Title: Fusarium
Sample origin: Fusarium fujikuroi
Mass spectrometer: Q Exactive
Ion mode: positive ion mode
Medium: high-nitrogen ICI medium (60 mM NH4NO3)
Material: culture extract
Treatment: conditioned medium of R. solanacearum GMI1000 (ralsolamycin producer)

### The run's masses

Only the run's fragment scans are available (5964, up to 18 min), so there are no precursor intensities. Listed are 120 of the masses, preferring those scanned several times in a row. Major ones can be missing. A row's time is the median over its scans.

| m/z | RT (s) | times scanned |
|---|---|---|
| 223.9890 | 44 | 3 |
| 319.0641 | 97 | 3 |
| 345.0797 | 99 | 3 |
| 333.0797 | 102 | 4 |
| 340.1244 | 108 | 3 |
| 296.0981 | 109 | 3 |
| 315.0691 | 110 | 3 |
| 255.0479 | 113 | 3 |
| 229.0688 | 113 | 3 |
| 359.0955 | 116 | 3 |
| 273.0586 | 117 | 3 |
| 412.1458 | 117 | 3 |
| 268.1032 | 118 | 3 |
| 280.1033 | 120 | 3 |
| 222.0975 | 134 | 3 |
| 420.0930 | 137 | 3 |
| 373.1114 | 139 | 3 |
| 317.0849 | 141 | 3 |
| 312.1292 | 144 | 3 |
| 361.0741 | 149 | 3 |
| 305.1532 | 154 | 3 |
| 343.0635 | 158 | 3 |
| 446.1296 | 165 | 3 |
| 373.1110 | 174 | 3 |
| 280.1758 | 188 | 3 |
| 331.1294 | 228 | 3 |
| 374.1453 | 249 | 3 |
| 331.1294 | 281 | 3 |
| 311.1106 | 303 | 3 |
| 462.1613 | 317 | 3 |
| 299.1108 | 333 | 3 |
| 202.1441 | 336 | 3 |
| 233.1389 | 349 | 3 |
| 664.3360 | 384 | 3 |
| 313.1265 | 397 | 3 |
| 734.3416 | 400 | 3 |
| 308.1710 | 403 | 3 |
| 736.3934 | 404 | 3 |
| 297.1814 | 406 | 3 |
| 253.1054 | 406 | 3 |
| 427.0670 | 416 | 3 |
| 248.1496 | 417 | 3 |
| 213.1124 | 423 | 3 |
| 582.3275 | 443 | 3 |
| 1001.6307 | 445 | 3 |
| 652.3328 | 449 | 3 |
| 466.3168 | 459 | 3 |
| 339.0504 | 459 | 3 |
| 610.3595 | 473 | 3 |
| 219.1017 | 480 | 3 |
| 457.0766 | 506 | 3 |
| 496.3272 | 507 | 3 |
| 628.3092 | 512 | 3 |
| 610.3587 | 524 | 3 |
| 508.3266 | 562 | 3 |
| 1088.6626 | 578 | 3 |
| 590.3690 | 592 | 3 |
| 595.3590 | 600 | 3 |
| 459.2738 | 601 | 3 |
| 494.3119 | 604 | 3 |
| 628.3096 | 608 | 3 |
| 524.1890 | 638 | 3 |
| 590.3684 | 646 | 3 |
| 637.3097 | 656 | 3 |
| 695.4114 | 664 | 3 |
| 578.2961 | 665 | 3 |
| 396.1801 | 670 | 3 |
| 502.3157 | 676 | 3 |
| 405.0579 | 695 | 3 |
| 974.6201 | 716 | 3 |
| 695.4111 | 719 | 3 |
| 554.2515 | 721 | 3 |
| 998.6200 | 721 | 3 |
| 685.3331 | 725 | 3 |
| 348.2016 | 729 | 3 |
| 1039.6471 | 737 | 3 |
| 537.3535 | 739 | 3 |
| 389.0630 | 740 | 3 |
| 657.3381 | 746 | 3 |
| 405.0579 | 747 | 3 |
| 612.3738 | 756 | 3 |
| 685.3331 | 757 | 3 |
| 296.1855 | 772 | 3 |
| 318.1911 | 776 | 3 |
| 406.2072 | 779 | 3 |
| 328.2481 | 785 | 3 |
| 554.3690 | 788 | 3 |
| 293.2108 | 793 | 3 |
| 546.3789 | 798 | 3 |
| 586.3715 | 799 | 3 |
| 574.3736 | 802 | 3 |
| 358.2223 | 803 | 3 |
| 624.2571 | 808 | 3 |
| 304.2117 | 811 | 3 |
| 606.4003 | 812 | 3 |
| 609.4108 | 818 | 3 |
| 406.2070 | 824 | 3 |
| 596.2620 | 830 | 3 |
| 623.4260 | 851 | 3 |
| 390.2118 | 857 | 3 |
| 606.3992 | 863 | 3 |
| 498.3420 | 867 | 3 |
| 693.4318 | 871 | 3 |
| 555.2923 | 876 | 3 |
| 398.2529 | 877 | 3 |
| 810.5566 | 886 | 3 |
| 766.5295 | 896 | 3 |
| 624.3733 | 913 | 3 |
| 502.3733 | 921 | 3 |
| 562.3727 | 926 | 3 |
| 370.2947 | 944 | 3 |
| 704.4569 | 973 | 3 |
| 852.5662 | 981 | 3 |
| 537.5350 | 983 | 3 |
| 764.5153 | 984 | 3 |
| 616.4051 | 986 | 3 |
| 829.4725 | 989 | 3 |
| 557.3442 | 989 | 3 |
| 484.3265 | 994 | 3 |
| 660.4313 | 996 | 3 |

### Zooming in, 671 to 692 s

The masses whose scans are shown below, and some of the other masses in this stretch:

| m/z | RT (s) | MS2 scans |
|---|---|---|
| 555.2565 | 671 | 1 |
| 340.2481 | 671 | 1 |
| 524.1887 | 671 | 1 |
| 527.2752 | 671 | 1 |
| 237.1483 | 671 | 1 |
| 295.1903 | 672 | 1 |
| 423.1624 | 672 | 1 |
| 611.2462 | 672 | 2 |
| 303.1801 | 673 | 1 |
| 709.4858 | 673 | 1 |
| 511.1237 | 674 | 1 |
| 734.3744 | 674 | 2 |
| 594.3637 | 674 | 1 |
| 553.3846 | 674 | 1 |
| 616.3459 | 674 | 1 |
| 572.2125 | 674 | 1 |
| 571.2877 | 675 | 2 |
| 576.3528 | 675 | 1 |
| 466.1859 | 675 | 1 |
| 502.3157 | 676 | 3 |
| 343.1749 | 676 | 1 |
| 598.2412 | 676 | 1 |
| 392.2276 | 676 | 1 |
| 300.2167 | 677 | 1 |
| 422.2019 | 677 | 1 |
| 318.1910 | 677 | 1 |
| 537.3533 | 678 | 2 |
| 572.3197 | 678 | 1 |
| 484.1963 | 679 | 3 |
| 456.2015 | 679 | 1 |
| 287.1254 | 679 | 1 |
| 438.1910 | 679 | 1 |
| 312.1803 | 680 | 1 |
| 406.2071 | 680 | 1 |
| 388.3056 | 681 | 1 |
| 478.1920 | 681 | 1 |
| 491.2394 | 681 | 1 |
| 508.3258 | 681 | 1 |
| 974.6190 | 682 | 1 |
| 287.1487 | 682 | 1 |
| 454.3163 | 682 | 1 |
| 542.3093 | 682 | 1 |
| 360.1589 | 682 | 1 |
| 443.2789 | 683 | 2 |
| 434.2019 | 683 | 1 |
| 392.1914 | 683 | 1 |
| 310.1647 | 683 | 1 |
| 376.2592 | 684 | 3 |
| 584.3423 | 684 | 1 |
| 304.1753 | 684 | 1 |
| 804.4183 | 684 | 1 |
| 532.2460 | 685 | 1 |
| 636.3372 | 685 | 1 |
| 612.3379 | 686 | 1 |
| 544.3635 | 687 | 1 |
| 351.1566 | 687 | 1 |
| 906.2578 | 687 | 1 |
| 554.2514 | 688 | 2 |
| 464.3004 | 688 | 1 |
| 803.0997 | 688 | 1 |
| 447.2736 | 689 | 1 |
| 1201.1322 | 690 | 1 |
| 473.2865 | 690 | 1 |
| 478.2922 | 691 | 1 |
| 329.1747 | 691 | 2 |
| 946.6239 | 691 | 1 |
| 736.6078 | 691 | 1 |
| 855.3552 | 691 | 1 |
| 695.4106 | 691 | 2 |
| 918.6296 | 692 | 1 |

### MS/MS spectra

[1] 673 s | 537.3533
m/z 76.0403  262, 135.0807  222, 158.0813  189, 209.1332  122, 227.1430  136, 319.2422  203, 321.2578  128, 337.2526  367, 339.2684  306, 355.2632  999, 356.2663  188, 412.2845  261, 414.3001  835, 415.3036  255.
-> [M+H]+ of C29H48N2O7; a weak lead is CC(CCC(=O)NCC(=O)O)C1CCC2C3C(O)CC4CC(NC(CO)C(=O)O)CCC4(C)C3CCC12C or something close to it. Class: Steroids and steroid derivatives.
Fragment ions: 414.3001: C26H40NO3+; 412.2845: C26H38NO3+; 355.2632: C24H35O2+; 339.2684: C24H35O+; 227.1430: C16H19O+; 209.1332: C16H17+; 158.0813: C7H12NO3+; 135.0807: C9H11O+; 76.0403: C2H6NO2+

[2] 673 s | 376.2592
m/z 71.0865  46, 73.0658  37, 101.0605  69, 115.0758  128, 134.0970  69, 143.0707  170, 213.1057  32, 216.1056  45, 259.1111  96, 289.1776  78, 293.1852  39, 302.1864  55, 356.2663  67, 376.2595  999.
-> Ion formula probably C21H34N3O3+.
Fragment ions: 376.2595: C21H34N3O3+ precursor; 302.1864: C17H24N3O2+ (C4H10O lost); 134.0970: C9H12N+; 115.0758: C6H11O2+; 101.0605: C5H9O2+; 73.0658: C4H9O+; 71.0865: C5H11+
Candidates for C21H33N3O3 [M+H]+, with the chance of each: CC(C)(C)C(=O)Nc1cc(NC(=O)C(C)(C)C)cc(NC(=O)C(C)(C)C)c1 (0.36); none of these (0.64)

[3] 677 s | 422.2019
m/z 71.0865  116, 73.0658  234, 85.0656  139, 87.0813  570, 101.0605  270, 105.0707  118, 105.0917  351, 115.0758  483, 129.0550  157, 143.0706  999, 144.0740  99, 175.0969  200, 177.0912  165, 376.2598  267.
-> Ion formula probably C18H32NO10+.
Fragment ions: 177.0912: C11H13O2+; 175.0969: C8H15O4+; 129.0550: C6H9O3+; 115.0758: C6H11O2+; 105.0917: C5H13O2+; 105.0707: C8H9+; 101.0605: C5H9O2+; 87.0813: C5H11O+; 85.0656: C5H9O+; 73.0658: C4H9O+; 71.0865: C5H11+

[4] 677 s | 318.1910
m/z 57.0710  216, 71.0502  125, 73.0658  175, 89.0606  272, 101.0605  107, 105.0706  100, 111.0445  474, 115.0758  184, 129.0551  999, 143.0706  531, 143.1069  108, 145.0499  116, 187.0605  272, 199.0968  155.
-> Ion C15H28NO6+, likely [M+NH4]+ of C15H24O6; structure open.
Fragment ions: 199.0968: C10H15O4+; 187.0605: C8H11O5+; 145.0499: C6H9O4+; 143.1069: C8H15O2+; 129.0551: C6H9O3+; 115.0758: C6H11O2+; 111.0445: C6H7O2+; 105.0706: C8H9+; 101.0605: C5H9O2+; 89.0606: C4H9O2+; 73.0658: C4H9O+; 71.0502: C4H7O+; 57.0710: C4H9+

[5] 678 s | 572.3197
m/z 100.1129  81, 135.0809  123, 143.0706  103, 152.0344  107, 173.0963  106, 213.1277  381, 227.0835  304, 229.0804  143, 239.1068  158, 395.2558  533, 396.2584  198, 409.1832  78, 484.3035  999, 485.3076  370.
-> Low-mass fragments fit 135.0809 C9H11O+, 100.1129 C6H14N+.

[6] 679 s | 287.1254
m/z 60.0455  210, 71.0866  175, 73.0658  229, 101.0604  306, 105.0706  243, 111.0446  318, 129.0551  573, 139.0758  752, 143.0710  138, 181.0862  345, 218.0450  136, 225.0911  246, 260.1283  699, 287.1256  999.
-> Low-mass fragments fit 129.0551 C6H9O3+, 111.0446 C6H7O2+, 105.0706 C8H9+, 101.0604 C5H9O2+.

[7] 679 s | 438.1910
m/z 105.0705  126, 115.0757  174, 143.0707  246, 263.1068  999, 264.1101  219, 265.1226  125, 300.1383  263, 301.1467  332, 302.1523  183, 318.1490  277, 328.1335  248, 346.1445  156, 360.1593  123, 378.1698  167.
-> Ion C25H28NO6+, likely [M+H]+ of C25H27NO6; structure open.
Fragment ions: 378.1698: C23H24NO4+ (C2H4O2 lost); 360.1593: C23H22NO3+ (C2H6O3 lost); 346.1445: C22H20NO3+ (C3H8O3 lost); 328.1335: C22H18NO2+; 318.1490: C21H20NO2+; 302.1523: C18H22O4+•; 301.1467: C21H19NO+•; 300.1383: C21H18NO+; 265.1226: C18H17O2+; 263.1068: C18H15O2+; 115.0757: C6H11O2+; 105.0705: C8H9+

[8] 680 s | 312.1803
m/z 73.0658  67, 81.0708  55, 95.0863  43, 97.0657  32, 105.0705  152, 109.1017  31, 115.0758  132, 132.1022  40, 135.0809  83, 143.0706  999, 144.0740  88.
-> Ion C16H26NO5+, likely [M+NH4]+ of C16H22O5; structure open.
Fragment ions: 135.0809: C9H11O+; 115.0758: C6H11O2+; 105.0705: C8H9+; 95.0863: C7H11+; 81.0708: C6H9+; 73.0658: C4H9O+

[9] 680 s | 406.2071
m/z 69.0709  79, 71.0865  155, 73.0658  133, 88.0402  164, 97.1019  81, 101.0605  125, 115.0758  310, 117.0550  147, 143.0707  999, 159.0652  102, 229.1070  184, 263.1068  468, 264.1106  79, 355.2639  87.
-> Low-mass fragments fit 117.0550 C5H9O3+, 115.0758 C6H11O2+, 101.0605 C5H9O2+, 97.1019 C7H13+, 88.0402 C3H6NO2+. Formula candidates: C18H32NO9+ 0.45.

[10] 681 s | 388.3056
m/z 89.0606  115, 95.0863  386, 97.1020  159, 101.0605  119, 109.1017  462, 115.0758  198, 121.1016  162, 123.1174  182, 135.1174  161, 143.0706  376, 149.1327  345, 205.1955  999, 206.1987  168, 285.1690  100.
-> Ion C21H42NO5+, likely [M+NH4]+ of C21H38O5; structure open.
Fragment ions: 205.1955: C15H25+; 149.1327: C11H17+; 135.1174: C10H15+; 123.1174: C9H15+; 121.1016: C9H13+; 115.0758: C6H11O2+; 109.1017: C8H13+; 101.0605: C5H9O2+; 97.1020: C7H13+; 95.0863: C7H11+

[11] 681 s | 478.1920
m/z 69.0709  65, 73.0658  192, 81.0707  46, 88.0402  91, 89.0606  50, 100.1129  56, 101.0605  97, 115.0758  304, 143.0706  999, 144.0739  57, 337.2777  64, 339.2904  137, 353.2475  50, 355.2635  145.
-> Formula candidates: C20H32NO12+ 0.53. Under C20H32NO12+: assigned ions: 115.0758 C6H11O2+, 101.0605 C5H9O2+, 89.0606 C4H9O2+, 81.0707 C6H9+, 73.0658 C4H9O+, 69.0709 C5H9+.

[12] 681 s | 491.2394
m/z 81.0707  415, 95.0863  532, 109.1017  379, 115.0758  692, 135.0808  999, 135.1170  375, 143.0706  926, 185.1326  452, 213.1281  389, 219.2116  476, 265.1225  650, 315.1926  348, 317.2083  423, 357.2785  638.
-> Ion C25H35N2O8+, likely [M+NH4]+ of C25H31NO8; structure open. This scan alone may not settle the call.
Fragment ions: 317.2083: C15H29N2O5+; 315.1926: C15H27N2O5+; 265.1225: C18H17O2+; 219.2116: C16H27+; 213.1281: C15H17O+; 185.1326: C14H17+; 135.1170: C10H15+; 135.0808: C9H11O+; 115.0758: C6H11O2+; 109.1017: C8H13+; 95.0863: C7H11+; 81.0707: C6H9+
Candidates for C25H31NO8 [M+NH4]+, with the chance of each: CC=C(C=C(C)C=C(C)C=CC=C(C)C(=O)C12OC1C(O)(CCOC(C)=O)NC2=O)C(=O)OC (in silico) (0.10); none of these (0.90)

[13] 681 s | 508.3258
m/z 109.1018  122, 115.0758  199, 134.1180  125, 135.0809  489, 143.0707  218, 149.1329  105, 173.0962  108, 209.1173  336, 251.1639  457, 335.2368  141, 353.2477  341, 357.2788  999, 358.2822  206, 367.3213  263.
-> Ion formula probably C28H46NO7+.
Fragment ions: 367.3213: C23H43O3+; 357.2788: C24H37O2+; 251.1639: C15H23O3+; 209.1173: C12H17O3+; 173.0962: C12H13O+; 149.1329: C11H17+; 135.0809: C9H11O+; 134.1180: C6H16NO2+; 115.0758: C6H11O2+; 109.1018: C8H13+

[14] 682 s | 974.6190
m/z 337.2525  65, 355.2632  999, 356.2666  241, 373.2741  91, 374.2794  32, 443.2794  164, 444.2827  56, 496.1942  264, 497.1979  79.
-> Ion formula probably C54H88NO14+. This ion alone may not settle the call.
Fragment ions: 496.1942: C34H26NO3+; 443.2794: C27H39O5+; 373.2741: C24H37O3+; 355.2632: C24H35O2+; 337.2525: C24H33O+

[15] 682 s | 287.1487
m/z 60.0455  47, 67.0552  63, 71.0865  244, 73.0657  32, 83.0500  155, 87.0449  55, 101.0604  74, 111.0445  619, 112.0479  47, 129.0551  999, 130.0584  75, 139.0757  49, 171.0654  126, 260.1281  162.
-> Ion C14H23O6+, likely [M+H]+ of C14H22O6; structure open.
Fragment ions: 171.0654: C8H11O4+; 139.0757: C8H11O2+; 129.0551: C6H9O3+; 111.0445: C6H7O2+; 101.0604: C5H9O2+; 87.0449: C4H7O2+; 83.0500: C5H7O+; 71.0865: C5H11+; 67.0552: C5H7+

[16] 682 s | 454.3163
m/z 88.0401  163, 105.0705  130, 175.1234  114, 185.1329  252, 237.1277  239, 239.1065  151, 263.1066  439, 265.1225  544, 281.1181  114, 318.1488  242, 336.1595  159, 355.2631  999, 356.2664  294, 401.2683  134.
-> Ion C25H44NO6+, likely [M+NH4]+ of C25H40O6; structure open.
Fragment ions: 401.2683: C25H37O4+ (2 H2O + NH3 lost); 355.2631: C24H35O2+; 239.1065: C16H15O2+; 237.1277: C17H17O+; 185.1329: C14H17+; 105.0705: C8H9+

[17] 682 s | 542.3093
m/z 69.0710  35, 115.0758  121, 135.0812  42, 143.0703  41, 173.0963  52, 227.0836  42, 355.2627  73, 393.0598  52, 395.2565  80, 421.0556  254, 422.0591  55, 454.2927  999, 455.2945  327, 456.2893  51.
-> Composition C29H45NNaO7+; not identified further. This ion alone may not settle the call.
Fragment ions: 454.2927: C26H41NNaO4+ (C3H4O3 lost); 395.2565: C24H36NaO3+; 355.2627: C22H36NaO2+; 173.0963: C12H13O+; 135.0812: C9H11O+; 115.0758: C6H11O2+

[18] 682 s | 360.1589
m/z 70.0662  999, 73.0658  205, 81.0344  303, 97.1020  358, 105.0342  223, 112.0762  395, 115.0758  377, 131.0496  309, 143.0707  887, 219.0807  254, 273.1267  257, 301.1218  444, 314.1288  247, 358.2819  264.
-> Ion formula probably C23H22NO3+. This scan alone may not settle the call.
Fragment ions: 219.0807: C16H11O+; 131.0496: C9H7O+; 115.0758: C6H11O2+; 112.0762: C6H10NO+; 105.0342: C7H5O+; 97.1020: C7H13+; 81.0344: C5H5O+; 73.0658: C4H9O+; 70.0662: C4H8N+

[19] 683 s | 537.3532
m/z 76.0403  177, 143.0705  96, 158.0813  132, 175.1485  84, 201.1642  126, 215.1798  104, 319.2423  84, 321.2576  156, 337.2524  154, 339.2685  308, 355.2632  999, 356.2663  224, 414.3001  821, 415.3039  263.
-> [M+H]+ of C29H48N2O7; a weak lead is CC(CCC(=O)NCC(=O)O)C1CCC2C3C(O)CC4CC(NC(CO)C(=O)O)CCC4(C)C3CCC12C or something close to it. Class: Steroids and steroid derivatives.
Fragment ions: 414.3001: C26H40NO3+; 355.2632: C24H35O2+; 339.2685: C24H35O+; 215.1798: C16H23+; 201.1642: C15H21+; 175.1485: C13H19+; 158.0813: C7H12NO3+; 76.0403: C2H6NO2+

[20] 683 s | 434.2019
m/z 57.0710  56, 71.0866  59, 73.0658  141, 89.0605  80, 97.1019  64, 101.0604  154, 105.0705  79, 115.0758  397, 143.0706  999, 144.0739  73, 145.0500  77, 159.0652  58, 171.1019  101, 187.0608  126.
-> Ion formula probably C19H32NO10+.
Fragment ions: 187.0608: C8H11O5+; 171.1019: C9H15O3+; 159.0652: C7H11O4+; 145.0500: C6H9O4+; 115.0758: C6H11O2+; 105.0705: C8H9+; 101.0604: C5H9O2+; 97.1019: C7H13+; 89.0605: C4H9O2+; 73.0658: C4H9O+; 71.0866: C5H11+; 57.0710: C4H9+

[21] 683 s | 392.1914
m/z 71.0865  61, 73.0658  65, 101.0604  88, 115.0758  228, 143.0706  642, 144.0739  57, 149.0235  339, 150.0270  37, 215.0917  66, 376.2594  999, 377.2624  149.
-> Ion C17H30NO9+, likely [M+NH4]+ of C17H26O9; structure open.
Fragment ions: 215.0917: C10H15O5+; 149.0235: C8H5O3+; 115.0758: C6H11O2+; 101.0604: C5H9O2+; 73.0658: C4H9O+; 71.0865: C5H11+

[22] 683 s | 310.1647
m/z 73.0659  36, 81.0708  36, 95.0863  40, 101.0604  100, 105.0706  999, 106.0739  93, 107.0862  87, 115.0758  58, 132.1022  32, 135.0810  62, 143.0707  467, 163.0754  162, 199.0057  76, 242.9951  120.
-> Composition C16H24NO5+; not identified further.
Fragment ions: 163.0754: C10H11O2+; 135.0810: C9H11O+; 115.0758: C6H11O2+; 107.0862: C8H11+; 105.0706: C8H9+; 101.0604: C5H9O2+; 95.0863: C7H11+

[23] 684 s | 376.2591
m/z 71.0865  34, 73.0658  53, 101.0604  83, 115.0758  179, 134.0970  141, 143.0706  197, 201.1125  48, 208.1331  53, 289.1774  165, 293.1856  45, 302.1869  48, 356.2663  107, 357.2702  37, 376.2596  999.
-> Ion C21H34N3O3+, likely [M+H]+ of C21H33N3O3; structure open.
Fragment ions: 376.2596: C21H34N3O3+ precursor; 302.1869: C17H24N3O2+ (C4H10O lost); 208.1331: C12H18NO2+; 134.0970: C9H12N+; 115.0758: C6H11O2+; 101.0604: C5H9O2+; 73.0658: C4H9O+; 71.0865: C5H11+
Candidates for C21H33N3O3 [M+H]+, with the chance of each: CC(C)(C)C(=O)Nc1cc(NC(=O)C(C)(C)C)cc(NC(=O)C(C)(C)C)c1 (0.36); none of these (0.64)

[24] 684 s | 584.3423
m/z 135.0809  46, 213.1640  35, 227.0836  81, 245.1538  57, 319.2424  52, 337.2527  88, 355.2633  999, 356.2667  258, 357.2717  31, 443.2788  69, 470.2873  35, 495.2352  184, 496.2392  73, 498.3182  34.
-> Ion formula probably C30H50NO10+.
Fragment ions: 443.2788: C27H39O5+; 355.2633: C24H35O2+; 319.2424: C24H31+; 245.1538: C16H21O2+; 135.0809: C9H11O+

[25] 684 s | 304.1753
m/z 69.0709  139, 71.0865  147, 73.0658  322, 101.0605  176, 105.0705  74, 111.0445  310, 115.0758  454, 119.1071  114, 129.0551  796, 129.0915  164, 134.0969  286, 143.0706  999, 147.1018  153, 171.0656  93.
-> Composition C14H26NO6+; not identified further.
Fragment ions: 171.0656: C8H11O4+; 147.1018: C7H15O3+; 129.0915: C7H13O2+; 129.0551: C6H9O3+; 119.1071: C6H15O2+; 115.0758: C6H11O2+; 111.0445: C6H7O2+; 105.0705: C8H9+; 101.0605: C5H9O2+; 73.0658: C4H9O+; 71.0865: C5H11+; 69.0709: C5H9+

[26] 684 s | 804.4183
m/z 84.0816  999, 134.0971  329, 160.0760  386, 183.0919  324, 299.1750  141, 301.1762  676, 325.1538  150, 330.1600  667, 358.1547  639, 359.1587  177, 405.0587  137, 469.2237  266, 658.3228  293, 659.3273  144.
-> Low-mass fragments fit 134.0971 C9H12N+, 84.0816 C5H10N+. Often a marker: 84.0816 (lysine or pipecolate immonium); isomers are possible.

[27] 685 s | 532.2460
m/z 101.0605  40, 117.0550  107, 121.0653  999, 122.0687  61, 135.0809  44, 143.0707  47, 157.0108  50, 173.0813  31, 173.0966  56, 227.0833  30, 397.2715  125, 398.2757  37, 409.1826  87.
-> Low-mass fragments fit 121.0653 C8H9O+, 117.0550 C5H9O3+.

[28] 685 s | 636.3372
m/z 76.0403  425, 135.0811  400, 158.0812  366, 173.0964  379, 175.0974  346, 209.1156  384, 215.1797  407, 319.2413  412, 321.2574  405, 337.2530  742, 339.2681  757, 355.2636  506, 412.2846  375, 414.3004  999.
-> Low-mass fragments fit 135.0811 C9H11O+, 76.0403 C2H6NO2+.

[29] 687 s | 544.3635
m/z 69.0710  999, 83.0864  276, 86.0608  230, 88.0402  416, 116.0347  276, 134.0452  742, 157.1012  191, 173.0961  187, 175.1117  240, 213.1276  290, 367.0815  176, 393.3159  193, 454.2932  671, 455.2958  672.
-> Ion formula probably C32H50NO6+.
Fragment ions: 455.2958: C32H39O2+; 393.3159: C28H41O+; 213.1276: C15H17O+; 175.1117: C12H15O+; 173.0961: C12H13O+; 157.1012: C12H13+; 134.0452: C4H8NO4+; 116.0347: C4H6NO3+; 88.0402: C3H6NO2+; 86.0608: C4H8NO+; 83.0864: C6H11+; 69.0710: C5H9+

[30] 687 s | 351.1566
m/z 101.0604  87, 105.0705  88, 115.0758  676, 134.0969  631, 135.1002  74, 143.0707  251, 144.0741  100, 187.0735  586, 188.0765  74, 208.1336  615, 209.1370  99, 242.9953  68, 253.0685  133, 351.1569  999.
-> Ion formula probably C20H24NaO4+.

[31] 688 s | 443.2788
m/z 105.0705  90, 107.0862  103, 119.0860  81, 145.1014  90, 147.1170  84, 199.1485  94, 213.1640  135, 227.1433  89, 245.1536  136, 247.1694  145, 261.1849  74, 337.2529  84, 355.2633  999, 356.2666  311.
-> Ion formula probably C27H39O5+.
Fragment ions: 355.2633: C24H35O2+ (C3H4O3 lost); 337.2529: C24H33O+; 261.1849: C17H25O2+; 247.1694: C16H23O2+; 245.1536: C16H21O2+; 227.1433: C16H19O+; 213.1640: C16H21+; 199.1485: C15H19+; 147.1170: C11H15+; 145.1014: C11H13+; 119.0860: C9H11+; 107.0862: C8H11+; 105.0705: C8H9+
Candidates for C27H42O7 [M+H-2H2O]+, with the chance of each: CC(=O)C(=O)OC1CCC2(C)C(C1)CC(O)C1C2CC(O)C2(C)C(C(C)CCC(=O)O)CCC12 (0.23); COC(=O)CCC(C)C1CCC2C3C(OC=O)CC4CC(O)CCC4(C)C3CC(OC=O)C12C (0.04); none of these (0.73)

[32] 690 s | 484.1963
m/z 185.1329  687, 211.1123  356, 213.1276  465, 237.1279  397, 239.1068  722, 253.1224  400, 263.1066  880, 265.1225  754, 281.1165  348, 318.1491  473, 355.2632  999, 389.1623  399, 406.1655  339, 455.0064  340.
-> Ion C26H30NO8+, likely [M+H]+ of C26H29NO8; structure open.
Fragment ions: 406.1655: C24H24NO5+ (C2H6O3 lost); 389.1623: C21H25O7+ (C5H5NO lost); 318.1491: C21H20NO2+; 265.1225: C18H17O2+; 263.1066: C18H15O2+; 253.1224: C17H17O2+; 239.1068: C16H15O2+; 237.1279: C17H17O+; 213.1276: C15H17O+; 211.1123: C15H15O+; 185.1329: C14H17+

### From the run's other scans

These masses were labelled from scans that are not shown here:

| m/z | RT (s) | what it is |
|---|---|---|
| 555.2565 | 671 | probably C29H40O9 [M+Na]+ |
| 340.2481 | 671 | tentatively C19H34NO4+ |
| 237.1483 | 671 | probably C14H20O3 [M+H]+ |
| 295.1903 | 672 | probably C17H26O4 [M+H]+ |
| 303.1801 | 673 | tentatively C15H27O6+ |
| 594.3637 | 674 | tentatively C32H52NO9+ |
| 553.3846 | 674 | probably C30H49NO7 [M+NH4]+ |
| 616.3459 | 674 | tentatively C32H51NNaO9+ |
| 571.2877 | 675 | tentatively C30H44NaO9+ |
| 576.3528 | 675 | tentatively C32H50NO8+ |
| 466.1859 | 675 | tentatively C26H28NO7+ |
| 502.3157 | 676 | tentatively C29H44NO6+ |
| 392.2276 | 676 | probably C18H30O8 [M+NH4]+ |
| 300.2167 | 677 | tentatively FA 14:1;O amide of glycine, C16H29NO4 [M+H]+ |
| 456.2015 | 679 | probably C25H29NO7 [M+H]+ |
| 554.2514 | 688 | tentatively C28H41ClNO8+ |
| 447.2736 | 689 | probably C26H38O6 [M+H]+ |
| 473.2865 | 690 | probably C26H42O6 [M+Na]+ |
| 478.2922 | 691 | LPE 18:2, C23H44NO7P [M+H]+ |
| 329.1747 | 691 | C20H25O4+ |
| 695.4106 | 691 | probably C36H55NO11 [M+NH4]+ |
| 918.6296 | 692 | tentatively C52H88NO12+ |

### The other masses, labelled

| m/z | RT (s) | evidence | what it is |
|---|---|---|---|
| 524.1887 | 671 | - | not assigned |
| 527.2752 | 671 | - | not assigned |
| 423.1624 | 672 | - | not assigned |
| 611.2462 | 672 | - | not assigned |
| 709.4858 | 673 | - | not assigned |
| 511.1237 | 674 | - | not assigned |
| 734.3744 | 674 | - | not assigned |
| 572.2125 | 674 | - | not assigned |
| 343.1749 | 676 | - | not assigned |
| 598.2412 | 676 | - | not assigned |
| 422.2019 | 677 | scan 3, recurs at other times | tentatively C18H32NO10+ (perhaps background, or a peak's tail) |
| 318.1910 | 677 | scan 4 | probably C15H24O6 [M+NH4]+ |
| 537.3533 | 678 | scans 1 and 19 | tentatively CC(CCC(=O)NCC(=O)O)C1CCC2C3C(O)CC4CC(NC(CO)C(=O)O)CCC4(C)C3CCC12C or an isomer, C29H48N2O7 [M+H]+ |
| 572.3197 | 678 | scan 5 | not assigned |
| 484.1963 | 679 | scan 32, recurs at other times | probably C26H29NO8 [M+H]+ (perhaps background, or a peak's tail) |
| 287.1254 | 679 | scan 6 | not assigned |
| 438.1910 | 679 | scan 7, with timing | probably [M+H-H2O]+ of the molecule that gives 456.2015 (C25H29NO7) |
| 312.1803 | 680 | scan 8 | probably C16H22O5 [M+NH4]+ |
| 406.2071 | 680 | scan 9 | not assigned |
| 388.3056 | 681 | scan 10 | probably C21H38O5 [M+NH4]+ |
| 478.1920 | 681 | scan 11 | not assigned |
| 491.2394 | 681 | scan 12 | probably C25H31NO8 [M+NH4]+ |
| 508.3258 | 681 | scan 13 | tentatively C28H46NO7+ |
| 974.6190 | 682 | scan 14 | tentatively C54H88NO14+ |
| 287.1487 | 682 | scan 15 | probably C14H22O6 [M+H]+ |
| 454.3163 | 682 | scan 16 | probably C25H40O6 [M+NH4]+ |
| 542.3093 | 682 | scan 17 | probably C29H45NNaO7+ |
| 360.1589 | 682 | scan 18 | tentatively C23H22NO3+ |
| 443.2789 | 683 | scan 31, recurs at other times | tentatively C27H39O5+ (perhaps background, or a peak's tail) |
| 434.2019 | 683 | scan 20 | tentatively C19H32NO10+ |
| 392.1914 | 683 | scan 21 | probably C17H26O9 [M+NH4]+ |
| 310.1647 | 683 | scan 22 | C16H24NO5+ |
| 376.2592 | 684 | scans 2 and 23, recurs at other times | probably C21H33N3O3 [M+H]+ (perhaps background, or a peak's tail) |
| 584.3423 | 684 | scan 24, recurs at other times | tentatively C30H50NO10+ (perhaps background, or a peak's tail) |
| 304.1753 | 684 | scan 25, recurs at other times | C14H26NO6+ (perhaps background, or a peak's tail) |
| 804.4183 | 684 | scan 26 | not assigned |
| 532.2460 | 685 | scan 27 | not assigned |
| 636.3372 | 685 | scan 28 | not assigned |
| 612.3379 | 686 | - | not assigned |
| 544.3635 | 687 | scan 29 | tentatively C32H50NO6+ |
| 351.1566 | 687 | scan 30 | tentatively C20H24NaO4+ |
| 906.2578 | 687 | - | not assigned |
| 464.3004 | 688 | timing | probably [M+NH4]+ of the molecule that gives 447.2736 (C26H38O6) |
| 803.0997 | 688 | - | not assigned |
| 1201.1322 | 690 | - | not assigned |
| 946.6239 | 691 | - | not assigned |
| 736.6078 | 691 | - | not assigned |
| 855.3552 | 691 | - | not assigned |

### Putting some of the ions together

- At 679 s, 2 masses probably come from one molecule, C25H29NO7: 456.2015 [M+H]+ and 438.1910 [M+H-H2O]+.
- At 689 s, 2 masses probably come from one molecule, C26H38O6: 447.2736 [M+H]+ and 464.3004 [M+NH4]+.